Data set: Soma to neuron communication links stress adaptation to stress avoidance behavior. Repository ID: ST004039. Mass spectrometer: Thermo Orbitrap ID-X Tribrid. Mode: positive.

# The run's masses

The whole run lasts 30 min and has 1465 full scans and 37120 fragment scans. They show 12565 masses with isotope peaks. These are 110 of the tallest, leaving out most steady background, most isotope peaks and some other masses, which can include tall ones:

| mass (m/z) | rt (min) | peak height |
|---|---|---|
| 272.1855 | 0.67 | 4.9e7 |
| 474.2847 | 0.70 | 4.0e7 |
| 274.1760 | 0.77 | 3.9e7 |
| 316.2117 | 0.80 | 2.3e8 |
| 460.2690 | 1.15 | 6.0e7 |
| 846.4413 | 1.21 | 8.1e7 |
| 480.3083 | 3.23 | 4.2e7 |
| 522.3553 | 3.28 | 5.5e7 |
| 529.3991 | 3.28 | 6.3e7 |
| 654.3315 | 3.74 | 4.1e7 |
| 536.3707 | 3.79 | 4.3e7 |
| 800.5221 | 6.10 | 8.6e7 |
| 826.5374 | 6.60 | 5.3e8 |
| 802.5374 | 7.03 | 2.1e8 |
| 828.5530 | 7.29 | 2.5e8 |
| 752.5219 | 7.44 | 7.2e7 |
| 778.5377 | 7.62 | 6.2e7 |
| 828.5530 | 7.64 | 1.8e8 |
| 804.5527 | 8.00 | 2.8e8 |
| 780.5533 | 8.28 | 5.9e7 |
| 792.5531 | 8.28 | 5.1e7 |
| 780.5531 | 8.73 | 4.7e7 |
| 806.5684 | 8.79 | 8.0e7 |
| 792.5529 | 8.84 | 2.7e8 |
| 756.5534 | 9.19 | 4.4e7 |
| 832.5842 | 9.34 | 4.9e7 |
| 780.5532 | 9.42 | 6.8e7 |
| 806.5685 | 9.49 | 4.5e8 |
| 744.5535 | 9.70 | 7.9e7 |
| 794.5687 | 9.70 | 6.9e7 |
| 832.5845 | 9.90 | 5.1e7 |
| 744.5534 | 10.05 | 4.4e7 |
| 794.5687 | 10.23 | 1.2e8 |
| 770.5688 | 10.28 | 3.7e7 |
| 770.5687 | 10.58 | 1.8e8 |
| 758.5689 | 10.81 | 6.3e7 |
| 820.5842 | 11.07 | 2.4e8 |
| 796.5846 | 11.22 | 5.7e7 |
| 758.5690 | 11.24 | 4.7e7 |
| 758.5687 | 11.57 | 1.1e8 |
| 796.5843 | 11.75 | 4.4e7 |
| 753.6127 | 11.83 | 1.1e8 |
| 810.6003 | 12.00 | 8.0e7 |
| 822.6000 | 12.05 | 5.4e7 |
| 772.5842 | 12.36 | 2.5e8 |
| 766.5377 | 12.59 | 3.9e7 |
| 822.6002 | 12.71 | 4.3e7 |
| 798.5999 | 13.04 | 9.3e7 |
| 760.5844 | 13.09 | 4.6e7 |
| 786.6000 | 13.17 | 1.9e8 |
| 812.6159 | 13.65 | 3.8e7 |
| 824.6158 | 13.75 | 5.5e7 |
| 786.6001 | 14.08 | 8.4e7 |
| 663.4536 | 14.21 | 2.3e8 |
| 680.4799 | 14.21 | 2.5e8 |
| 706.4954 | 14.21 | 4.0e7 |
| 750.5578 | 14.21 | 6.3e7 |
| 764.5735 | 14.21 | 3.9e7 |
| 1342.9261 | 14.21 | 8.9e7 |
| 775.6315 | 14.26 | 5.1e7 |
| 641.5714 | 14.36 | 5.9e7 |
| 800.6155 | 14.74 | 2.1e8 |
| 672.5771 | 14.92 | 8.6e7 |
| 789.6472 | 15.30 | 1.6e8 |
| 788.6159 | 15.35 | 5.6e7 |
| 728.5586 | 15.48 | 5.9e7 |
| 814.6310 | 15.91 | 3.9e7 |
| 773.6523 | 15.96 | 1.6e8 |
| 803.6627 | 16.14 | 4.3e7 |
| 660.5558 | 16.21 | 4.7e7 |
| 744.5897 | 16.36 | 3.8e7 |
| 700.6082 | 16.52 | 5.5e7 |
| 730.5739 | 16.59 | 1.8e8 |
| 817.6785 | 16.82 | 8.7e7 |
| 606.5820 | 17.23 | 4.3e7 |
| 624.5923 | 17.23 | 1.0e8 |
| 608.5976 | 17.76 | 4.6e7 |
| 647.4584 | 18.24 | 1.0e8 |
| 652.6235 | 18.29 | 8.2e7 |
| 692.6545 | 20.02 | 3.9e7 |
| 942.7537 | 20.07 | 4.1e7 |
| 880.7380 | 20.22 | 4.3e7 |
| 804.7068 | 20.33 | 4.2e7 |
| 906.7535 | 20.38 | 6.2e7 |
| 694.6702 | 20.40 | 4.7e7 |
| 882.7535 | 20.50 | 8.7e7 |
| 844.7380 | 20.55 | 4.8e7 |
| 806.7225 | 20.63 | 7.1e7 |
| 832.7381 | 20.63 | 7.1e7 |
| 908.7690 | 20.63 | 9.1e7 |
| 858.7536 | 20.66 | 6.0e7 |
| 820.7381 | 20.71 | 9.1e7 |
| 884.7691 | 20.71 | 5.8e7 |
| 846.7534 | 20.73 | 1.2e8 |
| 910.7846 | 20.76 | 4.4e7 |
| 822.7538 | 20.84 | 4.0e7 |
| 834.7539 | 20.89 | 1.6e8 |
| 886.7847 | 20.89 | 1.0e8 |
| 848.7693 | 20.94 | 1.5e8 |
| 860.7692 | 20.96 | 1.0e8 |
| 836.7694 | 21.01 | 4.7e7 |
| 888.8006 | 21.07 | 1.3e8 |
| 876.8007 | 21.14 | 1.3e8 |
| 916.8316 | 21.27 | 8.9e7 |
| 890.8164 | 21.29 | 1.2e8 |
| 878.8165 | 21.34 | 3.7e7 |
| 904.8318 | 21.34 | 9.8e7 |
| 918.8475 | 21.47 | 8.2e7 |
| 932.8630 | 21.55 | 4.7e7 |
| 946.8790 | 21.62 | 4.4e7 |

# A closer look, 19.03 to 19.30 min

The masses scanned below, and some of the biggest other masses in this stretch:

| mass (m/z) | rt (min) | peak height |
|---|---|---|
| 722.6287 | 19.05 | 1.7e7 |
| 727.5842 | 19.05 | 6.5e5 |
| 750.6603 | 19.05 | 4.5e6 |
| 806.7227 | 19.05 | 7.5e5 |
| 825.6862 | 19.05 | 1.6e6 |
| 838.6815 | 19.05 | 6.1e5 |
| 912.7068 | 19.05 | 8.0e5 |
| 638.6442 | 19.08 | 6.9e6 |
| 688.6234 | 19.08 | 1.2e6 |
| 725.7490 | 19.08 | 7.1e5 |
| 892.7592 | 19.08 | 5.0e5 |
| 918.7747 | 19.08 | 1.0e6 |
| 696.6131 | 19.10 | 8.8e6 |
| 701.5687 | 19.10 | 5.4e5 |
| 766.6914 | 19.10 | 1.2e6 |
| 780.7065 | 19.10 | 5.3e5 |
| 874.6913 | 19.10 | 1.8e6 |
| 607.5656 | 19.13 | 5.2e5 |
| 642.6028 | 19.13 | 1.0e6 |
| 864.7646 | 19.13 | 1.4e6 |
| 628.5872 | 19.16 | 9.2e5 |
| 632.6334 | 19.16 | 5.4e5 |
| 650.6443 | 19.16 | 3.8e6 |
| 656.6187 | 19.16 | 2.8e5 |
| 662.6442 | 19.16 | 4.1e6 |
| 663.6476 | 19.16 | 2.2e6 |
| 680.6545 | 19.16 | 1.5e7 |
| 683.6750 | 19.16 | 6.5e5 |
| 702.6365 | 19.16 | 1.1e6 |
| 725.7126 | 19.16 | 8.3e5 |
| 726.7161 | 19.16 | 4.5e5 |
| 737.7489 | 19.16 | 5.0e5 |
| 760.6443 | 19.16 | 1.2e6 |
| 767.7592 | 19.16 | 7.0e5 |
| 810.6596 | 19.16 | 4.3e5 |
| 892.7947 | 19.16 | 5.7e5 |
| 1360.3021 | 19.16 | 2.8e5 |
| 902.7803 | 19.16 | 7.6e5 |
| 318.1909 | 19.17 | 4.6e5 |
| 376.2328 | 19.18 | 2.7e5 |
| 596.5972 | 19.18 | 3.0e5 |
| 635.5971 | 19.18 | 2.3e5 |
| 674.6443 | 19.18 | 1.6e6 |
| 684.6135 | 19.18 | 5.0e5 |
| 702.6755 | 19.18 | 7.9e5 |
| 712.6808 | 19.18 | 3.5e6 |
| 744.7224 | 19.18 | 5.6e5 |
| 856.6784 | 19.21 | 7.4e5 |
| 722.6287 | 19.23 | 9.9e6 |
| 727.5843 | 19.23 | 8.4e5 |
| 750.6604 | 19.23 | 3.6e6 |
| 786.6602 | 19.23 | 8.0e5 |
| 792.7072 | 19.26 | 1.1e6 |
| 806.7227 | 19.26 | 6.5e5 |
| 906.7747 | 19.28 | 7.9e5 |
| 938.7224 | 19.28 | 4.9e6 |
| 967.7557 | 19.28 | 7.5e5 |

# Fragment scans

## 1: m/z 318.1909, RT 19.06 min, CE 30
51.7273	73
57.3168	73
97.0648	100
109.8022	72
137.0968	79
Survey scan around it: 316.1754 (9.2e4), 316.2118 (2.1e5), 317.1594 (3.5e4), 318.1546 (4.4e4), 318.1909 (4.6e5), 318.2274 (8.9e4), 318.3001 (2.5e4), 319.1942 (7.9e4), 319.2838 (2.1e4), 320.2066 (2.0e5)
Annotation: Tentative composition C15H28NO6+. This scan alone may not settle the call.

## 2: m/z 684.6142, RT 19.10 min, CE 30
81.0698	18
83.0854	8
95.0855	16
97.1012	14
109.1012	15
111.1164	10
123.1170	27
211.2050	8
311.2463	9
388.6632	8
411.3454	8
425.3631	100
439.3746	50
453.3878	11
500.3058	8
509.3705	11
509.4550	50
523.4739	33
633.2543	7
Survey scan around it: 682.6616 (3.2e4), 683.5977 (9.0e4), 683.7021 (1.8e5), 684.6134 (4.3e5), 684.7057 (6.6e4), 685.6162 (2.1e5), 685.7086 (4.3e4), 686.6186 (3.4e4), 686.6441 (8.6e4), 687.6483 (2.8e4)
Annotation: Lipid: TG 38:0 (C41H78O6, [M+NH4]+). Sum composition; the individual chains are not resolved.
Peak assignments:
81.0698 = C6H9+
83.0854 = C6H11+
95.0855 = C7H11+
97.1012 = C7H13+
109.1012 = C8H13+
111.1164 = C8H15+
123.1170 = C9H15+
211.2050 = C14H27O+
411.3454 = C25H47O4+
509.4550 = C32H61O4+ (C9H21NO2 lost)

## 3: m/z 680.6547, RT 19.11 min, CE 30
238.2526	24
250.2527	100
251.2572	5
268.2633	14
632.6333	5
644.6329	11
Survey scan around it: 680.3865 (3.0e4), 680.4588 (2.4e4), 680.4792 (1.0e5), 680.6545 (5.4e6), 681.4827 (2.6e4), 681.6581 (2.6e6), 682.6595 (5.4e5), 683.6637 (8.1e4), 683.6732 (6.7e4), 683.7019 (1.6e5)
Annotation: C43H86NO4+; most likely C43H85NO4 as [M+H]+. No structure assigned. Class: Sphingolipids.
Peak assignments:
238.2526 = C16H32N+
250.2527 = C17H32N+
268.2633 = C17H34NO+
632.6333 = C42H82NO2+ (CH4O2 lost)
644.6329 = C43H82NO2+ (2 H2O lost)

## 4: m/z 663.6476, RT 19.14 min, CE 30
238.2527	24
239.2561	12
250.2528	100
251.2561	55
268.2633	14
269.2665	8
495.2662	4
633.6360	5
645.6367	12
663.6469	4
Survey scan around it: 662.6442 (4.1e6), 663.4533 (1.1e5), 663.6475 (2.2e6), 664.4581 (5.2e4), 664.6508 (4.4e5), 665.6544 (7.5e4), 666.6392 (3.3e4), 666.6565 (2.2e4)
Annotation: Likely the lipid Cer 43:2;O2 (C43H83NO3, [M+H]+). What was isolated is the M+1 isotope of that ion.

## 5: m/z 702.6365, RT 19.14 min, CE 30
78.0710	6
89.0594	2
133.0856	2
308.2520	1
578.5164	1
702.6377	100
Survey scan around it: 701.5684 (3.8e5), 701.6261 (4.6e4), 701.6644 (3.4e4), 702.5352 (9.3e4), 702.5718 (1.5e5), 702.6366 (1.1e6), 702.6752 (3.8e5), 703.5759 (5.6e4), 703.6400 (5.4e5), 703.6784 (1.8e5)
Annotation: Elutes with scan 3, and together they fit one molecule, C43H85NO4, as [M+H]+ there and [M+Na]+ here. So this ion is probably C43H85NNaO4+.

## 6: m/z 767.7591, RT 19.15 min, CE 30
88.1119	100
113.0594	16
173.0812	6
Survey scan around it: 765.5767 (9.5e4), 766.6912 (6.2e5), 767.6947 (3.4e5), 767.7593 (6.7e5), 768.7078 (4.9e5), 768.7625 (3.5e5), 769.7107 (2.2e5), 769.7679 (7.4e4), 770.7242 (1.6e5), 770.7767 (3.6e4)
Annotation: Small ions: 113.0594 C6H9O2+, 88.1119 C5H14N+. No formula scored well. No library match.

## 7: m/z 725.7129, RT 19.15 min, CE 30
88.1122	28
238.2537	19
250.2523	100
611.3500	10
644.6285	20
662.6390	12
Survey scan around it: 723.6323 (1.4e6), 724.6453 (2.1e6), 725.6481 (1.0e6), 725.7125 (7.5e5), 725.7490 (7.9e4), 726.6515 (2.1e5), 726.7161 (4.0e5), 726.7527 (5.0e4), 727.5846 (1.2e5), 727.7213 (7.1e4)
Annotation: A weak lead: Cer 45:1;O3, C45H89NO4, [M+NH4]+. This scan alone may not settle the call. The spectrum may be mixed.
Peak assignments:
88.1122 = C5H14N+
250.2523 = C17H32N+

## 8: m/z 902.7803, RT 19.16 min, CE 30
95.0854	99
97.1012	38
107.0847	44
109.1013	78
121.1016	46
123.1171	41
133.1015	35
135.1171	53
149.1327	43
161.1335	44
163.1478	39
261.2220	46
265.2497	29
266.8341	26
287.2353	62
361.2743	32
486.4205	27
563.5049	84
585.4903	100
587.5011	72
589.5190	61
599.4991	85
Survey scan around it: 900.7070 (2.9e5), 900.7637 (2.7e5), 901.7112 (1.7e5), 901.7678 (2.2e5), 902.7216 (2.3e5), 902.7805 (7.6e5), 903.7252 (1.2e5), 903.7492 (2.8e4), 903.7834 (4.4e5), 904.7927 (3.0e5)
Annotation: The ion is C56H104NO7+. Class: Glycerolipids.
Peak assignments:
95.0854 = C7H11+
97.1012 = C7H13+
107.0847 = C8H11+
109.1013 = C8H13+
121.1016 = C9H13+
123.1171 = C9H15+
133.1015 = C10H13+
135.1171 = C10H15+
149.1327 = C11H17+
163.1478 = C12H19+
287.2353 = C20H31O+
486.4205 = C36H54+•
587.5011 = C38H67O4+
589.5190 = C38H69O4+

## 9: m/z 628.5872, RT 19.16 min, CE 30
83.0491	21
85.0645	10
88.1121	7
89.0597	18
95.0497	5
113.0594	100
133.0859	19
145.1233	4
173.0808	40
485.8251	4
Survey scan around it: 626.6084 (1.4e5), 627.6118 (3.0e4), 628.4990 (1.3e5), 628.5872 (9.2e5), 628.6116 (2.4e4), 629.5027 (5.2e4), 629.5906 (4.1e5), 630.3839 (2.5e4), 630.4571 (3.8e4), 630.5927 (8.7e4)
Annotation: Tentative composition C38H78NO5+.
Peak assignments:
83.0491 = C5H7O+
85.0645 = C5H9O+
95.0497 = C6H7O+
113.0594 = C6H9O2+
173.0808 = C8H13O4+

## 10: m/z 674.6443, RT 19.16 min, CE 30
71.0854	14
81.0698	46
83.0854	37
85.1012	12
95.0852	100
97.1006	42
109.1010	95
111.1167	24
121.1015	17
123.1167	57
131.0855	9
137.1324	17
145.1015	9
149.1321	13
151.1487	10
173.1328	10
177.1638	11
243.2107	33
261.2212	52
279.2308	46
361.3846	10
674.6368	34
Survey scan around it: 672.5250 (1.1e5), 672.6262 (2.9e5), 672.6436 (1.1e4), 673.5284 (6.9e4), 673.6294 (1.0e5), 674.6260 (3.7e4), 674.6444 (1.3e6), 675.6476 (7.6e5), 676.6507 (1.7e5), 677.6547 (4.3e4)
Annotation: The ion is C44H84NO3+.
Peak assignments:
71.0854 = C5H11+
81.0698 = C6H9+
83.0854 = C6H11+
85.1012 = C6H13+
95.0852 = C7H11+
97.1006 = C7H13+
109.1010 = C8H13+
111.1167 = C8H15+
121.1015 = C9H13+
123.1167 = C9H15+
131.0855 = C10H11+
137.1324 = C10H17+
145.1015 = C11H13+
149.1321 = C11H17+
151.1487 = C11H19+
173.1328 = C13H17+
177.1638 = C13H21+
243.2107 = C18H27+
261.2212 = C18H29O+
279.2308 = C18H31O2+
674.6368 = precursor

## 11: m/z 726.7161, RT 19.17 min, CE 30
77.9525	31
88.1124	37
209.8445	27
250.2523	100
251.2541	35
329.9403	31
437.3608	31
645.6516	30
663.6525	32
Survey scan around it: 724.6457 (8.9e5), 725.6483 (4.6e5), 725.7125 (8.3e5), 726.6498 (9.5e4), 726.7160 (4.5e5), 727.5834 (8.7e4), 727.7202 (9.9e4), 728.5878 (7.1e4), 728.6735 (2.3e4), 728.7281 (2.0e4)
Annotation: A weak lead: Cer 45:1;O3, C45H89NO4, [M+NH4]+. What was isolated is the M+1 isotope of that ion.

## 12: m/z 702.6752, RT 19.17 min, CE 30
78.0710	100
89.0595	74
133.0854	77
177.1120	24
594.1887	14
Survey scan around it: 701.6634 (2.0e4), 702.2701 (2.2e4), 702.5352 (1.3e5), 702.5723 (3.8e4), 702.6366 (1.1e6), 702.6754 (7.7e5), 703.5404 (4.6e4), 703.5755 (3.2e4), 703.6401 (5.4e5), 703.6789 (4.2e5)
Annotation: Small ions: 133.0854 C6H13O3+, 89.0595 C4H9O2+. Often a marker: 133.0854 (polyethylene glycol unit), 89.0595 (polyethylene glycol unit); isomers are possible. No formula scored well. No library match. The spectrum may be mixed.

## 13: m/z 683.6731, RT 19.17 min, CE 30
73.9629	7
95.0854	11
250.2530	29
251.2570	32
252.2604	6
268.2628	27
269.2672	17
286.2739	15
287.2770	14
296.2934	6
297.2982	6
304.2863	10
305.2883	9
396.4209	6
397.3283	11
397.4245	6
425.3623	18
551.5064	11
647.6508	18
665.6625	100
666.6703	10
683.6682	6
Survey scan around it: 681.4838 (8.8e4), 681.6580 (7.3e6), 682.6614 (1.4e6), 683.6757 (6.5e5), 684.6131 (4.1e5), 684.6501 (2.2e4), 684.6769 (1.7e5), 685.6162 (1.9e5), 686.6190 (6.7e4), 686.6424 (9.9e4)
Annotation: Losses from the precursor: H2O to 665.6625, 2 H2O to 647.6508. Small ions: 95.0854 C7H11+. No formula scored well. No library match.

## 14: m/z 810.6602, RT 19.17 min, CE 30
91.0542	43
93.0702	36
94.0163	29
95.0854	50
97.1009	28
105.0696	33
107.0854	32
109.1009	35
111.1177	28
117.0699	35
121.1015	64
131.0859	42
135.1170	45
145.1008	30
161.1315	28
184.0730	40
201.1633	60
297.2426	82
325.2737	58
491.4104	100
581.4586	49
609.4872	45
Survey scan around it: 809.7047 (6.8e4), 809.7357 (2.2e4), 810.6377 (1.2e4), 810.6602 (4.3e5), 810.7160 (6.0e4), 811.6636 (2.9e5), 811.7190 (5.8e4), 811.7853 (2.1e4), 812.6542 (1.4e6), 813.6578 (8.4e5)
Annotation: Small ions: 145.1008 C11H13+, 135.1170 C10H15+, 117.0699 C9H9+, 109.1009 C8H13+, 107.0854 C8H11+, 105.0696 C8H9+, 97.1009 C7H13+, 95.0854 C7H11+, 91.0542 C7H7+. Often a marker: 91.0542 (benzyl or tropylium); isomers are possible. No formula scored well. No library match.

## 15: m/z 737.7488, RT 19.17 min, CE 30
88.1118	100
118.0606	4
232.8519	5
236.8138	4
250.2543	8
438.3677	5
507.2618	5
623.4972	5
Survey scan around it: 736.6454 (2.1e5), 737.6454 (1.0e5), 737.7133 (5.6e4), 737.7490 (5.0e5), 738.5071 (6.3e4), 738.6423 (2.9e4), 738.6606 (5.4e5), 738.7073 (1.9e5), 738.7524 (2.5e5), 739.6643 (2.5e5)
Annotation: Small ions: 88.1118 C5H14N+. Tentative formulas, best first: C47H97N2O3+ 0.42. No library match.

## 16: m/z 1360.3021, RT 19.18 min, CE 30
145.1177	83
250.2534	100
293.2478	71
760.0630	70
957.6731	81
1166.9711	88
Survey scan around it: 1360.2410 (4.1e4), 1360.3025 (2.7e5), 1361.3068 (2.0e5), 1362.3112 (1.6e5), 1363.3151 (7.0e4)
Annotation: Comes out with scan 3, and together they fit one molecule, C43H85NO4, as [M+H]+ there and [2M+H]+ here. So this ion is probably C86H171N2O8+.

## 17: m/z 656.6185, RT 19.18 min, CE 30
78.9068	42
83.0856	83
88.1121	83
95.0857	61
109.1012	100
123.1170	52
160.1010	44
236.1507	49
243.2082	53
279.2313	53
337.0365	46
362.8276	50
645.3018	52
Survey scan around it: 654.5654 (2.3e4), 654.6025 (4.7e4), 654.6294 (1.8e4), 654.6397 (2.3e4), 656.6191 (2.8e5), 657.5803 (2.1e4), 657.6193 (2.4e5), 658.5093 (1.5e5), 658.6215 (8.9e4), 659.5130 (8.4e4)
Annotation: Tentative composition C40H82NO5+.
Peak assignments:
83.0856 = C6H11+
95.0857 = C7H11+
109.1012 = C8H13+
123.1170 = C9H15+
279.2313 = C18H31O2+

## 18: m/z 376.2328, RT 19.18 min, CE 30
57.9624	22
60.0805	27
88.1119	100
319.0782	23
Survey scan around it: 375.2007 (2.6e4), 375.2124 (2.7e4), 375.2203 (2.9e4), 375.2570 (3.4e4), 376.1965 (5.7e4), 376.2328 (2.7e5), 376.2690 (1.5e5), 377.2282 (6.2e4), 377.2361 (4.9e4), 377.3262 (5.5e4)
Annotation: Tentative composition C18H34NO7+.
Peak assignments:
60.0805 = C3H10N+
88.1119 = C5H14N+

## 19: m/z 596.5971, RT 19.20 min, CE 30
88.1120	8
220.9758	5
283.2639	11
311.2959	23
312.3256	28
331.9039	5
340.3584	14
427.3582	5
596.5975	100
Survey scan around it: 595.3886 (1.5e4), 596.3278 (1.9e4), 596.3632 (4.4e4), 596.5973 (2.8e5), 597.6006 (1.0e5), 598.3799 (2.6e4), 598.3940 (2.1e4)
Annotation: Tentative composition C38H78NO3+. This scan alone may not settle the call.

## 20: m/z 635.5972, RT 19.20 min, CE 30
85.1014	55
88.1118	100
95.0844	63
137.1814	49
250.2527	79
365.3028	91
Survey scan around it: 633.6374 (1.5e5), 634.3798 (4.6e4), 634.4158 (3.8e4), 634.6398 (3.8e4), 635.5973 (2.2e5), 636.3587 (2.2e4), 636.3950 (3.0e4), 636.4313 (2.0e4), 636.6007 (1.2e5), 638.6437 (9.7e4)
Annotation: Tentative composition C41H79O4+. Some main peaks are unassigned, so the spectrum may be mixed.

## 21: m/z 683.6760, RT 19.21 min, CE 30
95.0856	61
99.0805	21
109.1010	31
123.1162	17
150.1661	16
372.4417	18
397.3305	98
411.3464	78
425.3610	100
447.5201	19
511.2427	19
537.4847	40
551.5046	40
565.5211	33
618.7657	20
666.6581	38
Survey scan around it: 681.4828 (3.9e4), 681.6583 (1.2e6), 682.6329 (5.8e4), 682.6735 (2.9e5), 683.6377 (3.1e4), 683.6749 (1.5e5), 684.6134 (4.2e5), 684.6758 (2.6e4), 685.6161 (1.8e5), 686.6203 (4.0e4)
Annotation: Small ions: 123.1162 C9H15+, 109.1010 C8H13+, 99.0805 C6H11O+, 95.0856 C7H11+. No formula scored well. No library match.

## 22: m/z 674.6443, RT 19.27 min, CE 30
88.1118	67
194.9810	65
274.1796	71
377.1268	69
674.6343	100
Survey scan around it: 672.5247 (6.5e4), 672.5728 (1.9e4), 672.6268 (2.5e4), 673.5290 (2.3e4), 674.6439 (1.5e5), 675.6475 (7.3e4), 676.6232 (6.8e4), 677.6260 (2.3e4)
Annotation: The ion is C44H84NO3+. This scan alone may not settle the call.

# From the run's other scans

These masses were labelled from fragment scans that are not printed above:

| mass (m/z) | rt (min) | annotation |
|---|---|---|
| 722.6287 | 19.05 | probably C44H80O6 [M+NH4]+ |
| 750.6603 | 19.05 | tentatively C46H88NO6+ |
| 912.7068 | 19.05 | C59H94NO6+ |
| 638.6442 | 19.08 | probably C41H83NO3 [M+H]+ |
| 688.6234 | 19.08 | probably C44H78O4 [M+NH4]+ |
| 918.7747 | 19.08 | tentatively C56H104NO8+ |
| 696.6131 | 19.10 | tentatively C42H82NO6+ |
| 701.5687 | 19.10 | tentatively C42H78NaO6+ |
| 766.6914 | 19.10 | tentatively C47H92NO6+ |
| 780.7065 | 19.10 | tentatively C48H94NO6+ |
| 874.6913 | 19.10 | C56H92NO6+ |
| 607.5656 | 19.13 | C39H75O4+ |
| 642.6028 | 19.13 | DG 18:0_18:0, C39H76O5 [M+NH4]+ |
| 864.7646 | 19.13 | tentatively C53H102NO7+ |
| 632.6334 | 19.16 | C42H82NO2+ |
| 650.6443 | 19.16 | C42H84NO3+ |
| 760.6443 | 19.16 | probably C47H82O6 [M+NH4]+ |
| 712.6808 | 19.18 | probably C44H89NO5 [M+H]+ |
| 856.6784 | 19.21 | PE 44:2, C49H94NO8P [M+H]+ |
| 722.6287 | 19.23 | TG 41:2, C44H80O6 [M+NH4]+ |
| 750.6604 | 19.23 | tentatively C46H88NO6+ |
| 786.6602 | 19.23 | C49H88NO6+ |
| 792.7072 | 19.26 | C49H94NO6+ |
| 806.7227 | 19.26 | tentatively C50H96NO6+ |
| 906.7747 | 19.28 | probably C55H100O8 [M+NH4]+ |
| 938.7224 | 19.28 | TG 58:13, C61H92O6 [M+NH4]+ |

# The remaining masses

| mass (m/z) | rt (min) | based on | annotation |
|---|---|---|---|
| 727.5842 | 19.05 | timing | probably [M+Na]+ of the molecule that gives 722.6287 (C44H80O6) |
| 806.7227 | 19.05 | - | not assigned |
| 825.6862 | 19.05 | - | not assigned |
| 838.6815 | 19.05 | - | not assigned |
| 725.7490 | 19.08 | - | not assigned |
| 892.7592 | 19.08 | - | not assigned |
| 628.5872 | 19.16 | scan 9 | tentatively C38H78NO5+ |
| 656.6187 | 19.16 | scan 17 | tentatively C40H82NO5+ |
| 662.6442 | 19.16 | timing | probably [M+H-H2O]+ of the molecule that gives 680.6545 (C43H85NO4) |
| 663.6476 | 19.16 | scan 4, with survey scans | probably an isotope peak of 662.6442 |
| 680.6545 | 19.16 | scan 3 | probably C43H85NO4 [M+H]+ |
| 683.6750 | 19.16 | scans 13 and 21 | not assigned |
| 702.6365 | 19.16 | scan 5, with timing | probably [M+Na]+ of the molecule that gives 680.6545 (C43H85NO4) |
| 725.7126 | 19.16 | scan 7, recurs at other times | tentatively Cer 45:1;O3, C45H89NO4 [M+NH4]+ (the spectrum may be mixed) (perhaps background, or a peak's tail) |
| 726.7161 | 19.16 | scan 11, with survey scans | probably an isotope peak of 725.7126 |
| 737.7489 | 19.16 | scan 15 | not assigned |
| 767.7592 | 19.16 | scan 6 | not assigned |
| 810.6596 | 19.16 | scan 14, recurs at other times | not assigned (perhaps background, or a peak's tail) |
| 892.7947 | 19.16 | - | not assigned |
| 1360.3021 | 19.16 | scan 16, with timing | probably [2M+H]+ of the molecule that gives 680.6545 (C43H85NO4) |
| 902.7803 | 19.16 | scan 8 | C56H104NO7+ |
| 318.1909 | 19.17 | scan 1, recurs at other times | tentatively C15H28NO6+ (perhaps background, or a peak's tail) |
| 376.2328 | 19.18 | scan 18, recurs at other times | tentatively C18H34NO7+ (perhaps background, or a peak's tail) |
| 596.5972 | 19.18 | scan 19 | tentatively C38H78NO3+ |
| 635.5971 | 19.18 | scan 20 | tentatively C41H79O4+ (the spectrum may be mixed) |
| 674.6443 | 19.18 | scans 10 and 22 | C44H84NO3+ |
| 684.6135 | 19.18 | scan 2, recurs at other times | TG 38:0, C41H78O6 [M+NH4]+ (perhaps background, or a peak's tail) |
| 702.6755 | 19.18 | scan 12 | not assigned |
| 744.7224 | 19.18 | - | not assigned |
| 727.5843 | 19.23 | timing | probably [M+Na]+ of the molecule that gives 722.6287 (TG 41:2) |
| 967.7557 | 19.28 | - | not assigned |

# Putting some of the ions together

- At 19.05 min, 2 masses probably come from one molecule, C44H80O6: 722.6287 [M+NH4]+ and 727.5842 [M+Na]+.
- At 19.16 min, 4 masses probably come from one molecule, C43H85NO4: 680.6545 [M+H]+, 702.6365 [M+Na]+, 662.6442 [M+H-H2O]+ and 1360.3021 [2M+H]+.
- At 19.23 min, 2 masses probably come from one molecule, TG 41:2 (C44H80O6): 722.6287 [M+NH4]+ and 727.5843 [M+Na]+.